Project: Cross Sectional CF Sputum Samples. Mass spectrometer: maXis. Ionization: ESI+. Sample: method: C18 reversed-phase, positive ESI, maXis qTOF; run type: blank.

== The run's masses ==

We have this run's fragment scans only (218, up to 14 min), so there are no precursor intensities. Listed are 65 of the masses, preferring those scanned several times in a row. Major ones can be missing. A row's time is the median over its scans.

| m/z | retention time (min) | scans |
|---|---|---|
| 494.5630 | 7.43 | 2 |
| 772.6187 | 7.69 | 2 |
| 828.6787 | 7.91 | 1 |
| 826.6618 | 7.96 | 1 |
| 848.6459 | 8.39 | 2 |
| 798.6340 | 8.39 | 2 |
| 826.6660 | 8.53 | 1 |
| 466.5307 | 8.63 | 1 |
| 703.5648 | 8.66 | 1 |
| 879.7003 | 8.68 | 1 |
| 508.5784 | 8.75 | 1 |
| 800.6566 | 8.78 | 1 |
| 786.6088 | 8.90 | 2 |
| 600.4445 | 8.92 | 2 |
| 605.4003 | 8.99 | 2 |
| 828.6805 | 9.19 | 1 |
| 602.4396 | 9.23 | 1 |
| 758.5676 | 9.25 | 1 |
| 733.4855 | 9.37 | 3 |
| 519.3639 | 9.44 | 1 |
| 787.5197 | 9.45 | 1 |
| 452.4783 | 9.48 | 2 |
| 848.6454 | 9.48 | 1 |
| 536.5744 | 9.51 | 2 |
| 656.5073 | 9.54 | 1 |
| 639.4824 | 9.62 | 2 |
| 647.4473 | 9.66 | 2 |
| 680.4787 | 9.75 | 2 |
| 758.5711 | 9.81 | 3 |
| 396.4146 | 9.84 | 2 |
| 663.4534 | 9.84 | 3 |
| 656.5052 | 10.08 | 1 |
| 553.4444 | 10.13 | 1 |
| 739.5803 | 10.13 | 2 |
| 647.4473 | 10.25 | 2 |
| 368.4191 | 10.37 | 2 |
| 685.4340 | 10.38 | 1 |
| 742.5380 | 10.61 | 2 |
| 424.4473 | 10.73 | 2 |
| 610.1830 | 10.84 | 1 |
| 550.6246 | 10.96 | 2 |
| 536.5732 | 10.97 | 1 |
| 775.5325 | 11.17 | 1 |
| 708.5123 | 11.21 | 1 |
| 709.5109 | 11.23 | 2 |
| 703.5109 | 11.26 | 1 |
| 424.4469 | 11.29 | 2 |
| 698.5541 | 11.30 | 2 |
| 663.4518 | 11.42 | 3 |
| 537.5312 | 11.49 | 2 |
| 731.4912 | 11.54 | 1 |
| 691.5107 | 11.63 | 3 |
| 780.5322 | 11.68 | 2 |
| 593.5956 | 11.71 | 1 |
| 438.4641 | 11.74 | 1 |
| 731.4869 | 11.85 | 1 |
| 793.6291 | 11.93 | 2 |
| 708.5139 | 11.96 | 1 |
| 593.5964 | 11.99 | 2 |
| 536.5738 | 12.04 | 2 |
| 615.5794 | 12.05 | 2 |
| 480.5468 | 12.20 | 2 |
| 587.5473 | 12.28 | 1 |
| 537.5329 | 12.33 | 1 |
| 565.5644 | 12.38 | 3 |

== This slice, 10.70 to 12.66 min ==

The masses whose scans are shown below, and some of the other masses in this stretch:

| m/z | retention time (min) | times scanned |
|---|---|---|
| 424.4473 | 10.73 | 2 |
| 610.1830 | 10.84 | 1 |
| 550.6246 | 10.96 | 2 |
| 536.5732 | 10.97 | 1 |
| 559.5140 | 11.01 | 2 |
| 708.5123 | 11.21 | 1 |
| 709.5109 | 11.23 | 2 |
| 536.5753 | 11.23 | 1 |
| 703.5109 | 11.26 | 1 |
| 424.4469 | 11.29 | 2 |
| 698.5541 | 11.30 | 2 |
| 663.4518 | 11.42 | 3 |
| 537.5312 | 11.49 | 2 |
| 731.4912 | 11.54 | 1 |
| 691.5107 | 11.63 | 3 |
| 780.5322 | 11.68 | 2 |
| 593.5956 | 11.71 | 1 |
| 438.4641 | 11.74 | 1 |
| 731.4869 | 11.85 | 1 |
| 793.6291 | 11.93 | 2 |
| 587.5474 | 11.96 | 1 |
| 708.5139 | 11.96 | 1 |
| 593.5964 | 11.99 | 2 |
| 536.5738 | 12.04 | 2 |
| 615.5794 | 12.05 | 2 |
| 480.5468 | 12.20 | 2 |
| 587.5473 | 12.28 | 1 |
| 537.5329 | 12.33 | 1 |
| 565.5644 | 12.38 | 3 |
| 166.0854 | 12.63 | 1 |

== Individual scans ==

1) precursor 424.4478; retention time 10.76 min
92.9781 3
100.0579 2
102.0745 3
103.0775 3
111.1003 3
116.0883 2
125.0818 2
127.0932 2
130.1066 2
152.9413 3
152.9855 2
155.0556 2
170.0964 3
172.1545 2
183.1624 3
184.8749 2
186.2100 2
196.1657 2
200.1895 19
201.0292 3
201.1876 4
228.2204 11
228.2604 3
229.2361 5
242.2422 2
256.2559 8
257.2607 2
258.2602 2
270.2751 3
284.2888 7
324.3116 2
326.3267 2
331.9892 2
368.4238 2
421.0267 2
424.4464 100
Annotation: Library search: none. No confident formula. Small ions: 172.1545 C7H18N5+, 170.0964 C12H12N+.

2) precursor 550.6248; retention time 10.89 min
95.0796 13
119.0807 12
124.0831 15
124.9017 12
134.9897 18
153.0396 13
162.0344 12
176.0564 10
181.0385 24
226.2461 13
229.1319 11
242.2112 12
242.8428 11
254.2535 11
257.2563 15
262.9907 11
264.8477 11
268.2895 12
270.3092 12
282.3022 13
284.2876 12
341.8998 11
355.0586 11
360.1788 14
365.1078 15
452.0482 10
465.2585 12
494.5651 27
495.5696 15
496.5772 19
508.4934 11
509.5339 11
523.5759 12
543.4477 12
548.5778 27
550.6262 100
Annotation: Ion formula probably C38H80N+. A better scan would help confirm this. Much of the strong signal is not assigned to this ion.

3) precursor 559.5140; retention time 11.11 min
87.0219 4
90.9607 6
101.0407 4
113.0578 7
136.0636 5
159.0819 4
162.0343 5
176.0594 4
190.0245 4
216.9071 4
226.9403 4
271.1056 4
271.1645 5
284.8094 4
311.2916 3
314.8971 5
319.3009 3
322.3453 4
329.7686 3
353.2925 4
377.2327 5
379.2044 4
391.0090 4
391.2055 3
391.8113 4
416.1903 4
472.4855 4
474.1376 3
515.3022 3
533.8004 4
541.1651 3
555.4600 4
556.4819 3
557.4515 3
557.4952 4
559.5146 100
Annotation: Ion formula probably C34H68N2NaO2+. Another ion of the same compound would help confirm this.

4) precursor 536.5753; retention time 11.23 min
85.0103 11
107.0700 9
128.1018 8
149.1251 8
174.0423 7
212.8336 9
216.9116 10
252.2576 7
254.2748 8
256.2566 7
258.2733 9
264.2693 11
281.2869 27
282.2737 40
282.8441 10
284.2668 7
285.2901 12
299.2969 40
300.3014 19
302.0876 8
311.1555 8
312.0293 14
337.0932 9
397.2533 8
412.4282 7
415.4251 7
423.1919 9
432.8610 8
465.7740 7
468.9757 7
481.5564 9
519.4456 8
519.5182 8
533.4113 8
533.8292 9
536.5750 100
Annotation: Ion formula probably C36H74NO+. A better scan would help confirm this. Much of the strong signal is not assigned to this ion.

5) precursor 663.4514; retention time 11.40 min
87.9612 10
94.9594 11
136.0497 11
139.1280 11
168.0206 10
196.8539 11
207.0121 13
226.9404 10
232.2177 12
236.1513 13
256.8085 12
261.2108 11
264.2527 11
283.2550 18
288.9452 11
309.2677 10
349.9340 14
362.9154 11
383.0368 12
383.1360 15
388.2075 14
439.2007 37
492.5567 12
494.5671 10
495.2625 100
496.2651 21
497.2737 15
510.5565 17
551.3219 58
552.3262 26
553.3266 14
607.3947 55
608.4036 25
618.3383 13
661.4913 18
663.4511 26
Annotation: [M+H]+ of C42H63O4P; best candidate, uncertain: Tris(2,4-di-tert-butylphenyl)phosphate, CC(C)(C)c1ccc(OP(=O)(Oc2ccc(C(C)(C)C)cc2C(C)(C)C)Oc2ccc(C(C)(C)C)cc2C(C)(C)C)c(C(C)(C)C)c1. Much of the strong signal is not assigned to this ion.

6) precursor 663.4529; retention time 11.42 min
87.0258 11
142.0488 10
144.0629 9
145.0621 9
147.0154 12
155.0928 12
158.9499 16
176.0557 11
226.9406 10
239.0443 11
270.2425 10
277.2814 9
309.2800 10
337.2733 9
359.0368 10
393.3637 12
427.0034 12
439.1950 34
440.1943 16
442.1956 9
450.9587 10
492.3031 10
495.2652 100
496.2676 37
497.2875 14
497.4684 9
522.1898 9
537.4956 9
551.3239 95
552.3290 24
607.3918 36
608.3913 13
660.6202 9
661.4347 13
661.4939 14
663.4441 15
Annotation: [M+H]+ of C42H63O4P; a weak lead is Tris(2,4-di-tert-butylphenyl)phosphate, CC(C)(C)c1ccc(OP(=O)(Oc2ccc(C(C)(C)C)cc2C(C)(C)C)Oc2ccc(C(C)(C)C)cc2C(C)(C)C)c(C(C)(C)C)c1 or something close to it.

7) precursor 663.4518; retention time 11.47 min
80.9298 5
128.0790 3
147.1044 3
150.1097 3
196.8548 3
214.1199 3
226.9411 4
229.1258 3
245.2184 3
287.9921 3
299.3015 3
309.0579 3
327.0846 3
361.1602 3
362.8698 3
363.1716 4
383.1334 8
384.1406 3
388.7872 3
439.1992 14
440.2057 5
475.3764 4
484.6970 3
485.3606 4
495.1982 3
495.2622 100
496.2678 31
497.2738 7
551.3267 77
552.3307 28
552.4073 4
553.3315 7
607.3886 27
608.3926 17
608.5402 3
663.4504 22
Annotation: Likely Tris(2,4-di-tert-butylphenyl)phosphate, CC(C)(C)c1ccc(OP(=O)(Oc2ccc(C(C)(C)C)cc2C(C)(C)C)Oc2ccc(C(C)(C)C)cc2C(C)(C)C)c(C(C)(C)C)c1 (C42H63O4P, [M+H]+). Class: Organic phosphoric acids and derivatives.
Ranked candidates for C42H63O4P [M+H]+:
- Tris(2,4-di-tert-butylphenyl)phosphate, CC(C)(C)c1ccc(OP(=O)(Oc2ccc(C(C)(C)C)cc2C(C)(C)C)Oc2ccc(C(C)(C)C)cc2C(C)(C)C)c(C(C)(C)C)c1 (0.81)
- other (0.19)
Fragment ions:
- m/z 495.2622 C30H40O4P+
- m/z 551.3267 C34H48O4P+
- m/z 607.3886 C38H56O4P+ (loss of C4H8)
- m/z 663.4504 C42H64O4P+ (precursor)

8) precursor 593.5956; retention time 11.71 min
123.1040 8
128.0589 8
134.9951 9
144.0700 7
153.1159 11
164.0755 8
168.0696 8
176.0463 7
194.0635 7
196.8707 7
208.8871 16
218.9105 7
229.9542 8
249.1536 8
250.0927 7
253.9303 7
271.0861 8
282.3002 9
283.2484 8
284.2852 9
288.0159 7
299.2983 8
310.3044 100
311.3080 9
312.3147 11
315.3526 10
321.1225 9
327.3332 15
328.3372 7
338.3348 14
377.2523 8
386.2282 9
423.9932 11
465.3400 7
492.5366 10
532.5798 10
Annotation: Ion C38H77N2O2+, likely [M+H]+ of C38H76N2O2; structure open. Much of the strong signal is not assigned to this ion.

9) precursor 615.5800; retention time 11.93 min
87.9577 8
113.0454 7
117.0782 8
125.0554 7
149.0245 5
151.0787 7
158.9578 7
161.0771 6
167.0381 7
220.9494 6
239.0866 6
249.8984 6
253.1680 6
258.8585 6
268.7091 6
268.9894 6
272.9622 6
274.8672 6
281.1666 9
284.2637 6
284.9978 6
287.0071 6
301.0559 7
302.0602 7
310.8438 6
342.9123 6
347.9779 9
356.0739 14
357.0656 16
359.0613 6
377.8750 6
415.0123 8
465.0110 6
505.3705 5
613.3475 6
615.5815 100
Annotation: Ion formula probably C38H76N2NaO2+. Another ion of the same compound would help confirm this.

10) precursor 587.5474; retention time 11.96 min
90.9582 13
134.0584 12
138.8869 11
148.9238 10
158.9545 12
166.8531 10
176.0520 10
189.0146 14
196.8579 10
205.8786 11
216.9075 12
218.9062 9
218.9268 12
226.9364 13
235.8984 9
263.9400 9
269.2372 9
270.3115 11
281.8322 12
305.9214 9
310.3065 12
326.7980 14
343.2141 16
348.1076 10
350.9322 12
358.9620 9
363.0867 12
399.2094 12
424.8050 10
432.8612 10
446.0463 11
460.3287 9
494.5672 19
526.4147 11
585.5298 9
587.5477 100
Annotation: Ion formula probably C36H72N2NaO2+. Another ion of the same compound would help confirm this. Much of the strong signal is not assigned to this ion.

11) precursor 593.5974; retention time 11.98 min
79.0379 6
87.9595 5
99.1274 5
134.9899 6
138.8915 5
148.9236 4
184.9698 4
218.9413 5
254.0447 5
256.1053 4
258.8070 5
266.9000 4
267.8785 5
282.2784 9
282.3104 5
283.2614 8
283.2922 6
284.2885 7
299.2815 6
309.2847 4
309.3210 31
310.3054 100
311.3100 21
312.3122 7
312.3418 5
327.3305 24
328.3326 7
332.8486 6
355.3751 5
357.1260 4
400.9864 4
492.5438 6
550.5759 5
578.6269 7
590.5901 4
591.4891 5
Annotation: Ion C38H77N2O2+, likely [M+H]+ of C38H76N2O2; structure open. Much of the strong signal is not assigned to this ion.

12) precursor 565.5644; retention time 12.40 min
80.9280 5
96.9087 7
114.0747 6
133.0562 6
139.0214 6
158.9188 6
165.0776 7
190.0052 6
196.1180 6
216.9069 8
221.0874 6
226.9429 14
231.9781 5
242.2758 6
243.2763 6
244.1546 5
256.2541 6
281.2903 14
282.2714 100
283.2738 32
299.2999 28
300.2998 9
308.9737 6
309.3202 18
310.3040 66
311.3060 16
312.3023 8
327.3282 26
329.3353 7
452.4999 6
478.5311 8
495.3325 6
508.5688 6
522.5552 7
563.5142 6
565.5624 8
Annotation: Ion formula probably C36H73N2O2+. Much of the strong signal is not assigned to this ion.

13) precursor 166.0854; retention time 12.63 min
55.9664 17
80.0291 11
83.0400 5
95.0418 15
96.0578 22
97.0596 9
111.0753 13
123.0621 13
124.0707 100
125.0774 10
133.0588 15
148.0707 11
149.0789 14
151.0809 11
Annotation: Ion formula probably C9H12NO2+. Much of the strong signal is not assigned to this ion.

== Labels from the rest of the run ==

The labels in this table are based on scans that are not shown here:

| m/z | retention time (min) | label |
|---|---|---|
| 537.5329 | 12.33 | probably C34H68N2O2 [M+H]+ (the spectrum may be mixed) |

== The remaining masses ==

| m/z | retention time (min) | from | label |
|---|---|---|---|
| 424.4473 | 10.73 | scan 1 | unassigned |
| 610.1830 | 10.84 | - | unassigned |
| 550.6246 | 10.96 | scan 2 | tentatively C38H80N+ (the spectrum may be mixed) |
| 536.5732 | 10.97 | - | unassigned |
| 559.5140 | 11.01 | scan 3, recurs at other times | tentatively C34H68N2NaO2+ (perhaps background, or a peak's tail) |
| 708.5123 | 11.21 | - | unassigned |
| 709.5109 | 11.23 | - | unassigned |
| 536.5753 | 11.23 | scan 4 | tentatively C36H74NO+ (the spectrum may be mixed) |
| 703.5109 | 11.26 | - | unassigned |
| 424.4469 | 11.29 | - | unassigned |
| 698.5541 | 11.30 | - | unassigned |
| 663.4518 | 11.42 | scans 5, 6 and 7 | likely Tris(2,4-di-tert-butylphenyl)phosphate, C42H63O4P [M+H]+, usually a lab contaminant |
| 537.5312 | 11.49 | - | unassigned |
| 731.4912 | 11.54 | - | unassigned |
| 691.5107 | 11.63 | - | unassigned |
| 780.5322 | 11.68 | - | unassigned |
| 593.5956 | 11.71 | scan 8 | probably C38H76N2O2 [M+H]+ (the spectrum may be mixed) |
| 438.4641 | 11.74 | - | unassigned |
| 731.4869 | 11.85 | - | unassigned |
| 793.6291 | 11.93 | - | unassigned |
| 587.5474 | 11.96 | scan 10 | tentatively C36H72N2NaO2+ (the spectrum may be mixed) |
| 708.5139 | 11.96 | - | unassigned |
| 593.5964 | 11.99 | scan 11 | probably C38H76N2O2 [M+H]+ (the spectrum may be mixed) |
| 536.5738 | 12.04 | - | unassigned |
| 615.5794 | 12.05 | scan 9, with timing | probably [M+Na]+ of the molecule that gives 593.5964 (C38H76N2O2) |
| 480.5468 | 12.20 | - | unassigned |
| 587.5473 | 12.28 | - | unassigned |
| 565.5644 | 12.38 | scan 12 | tentatively C36H73N2O2+ (the spectrum may be mixed) |
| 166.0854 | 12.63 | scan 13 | tentatively C9H12NO2+ (the spectrum may be mixed) |

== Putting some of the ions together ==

- At 11.99 min, 2 masses probably come from one molecule, C38H76N2O2: 593.5964 [M+H]+ and 615.5794 [M+Na]+.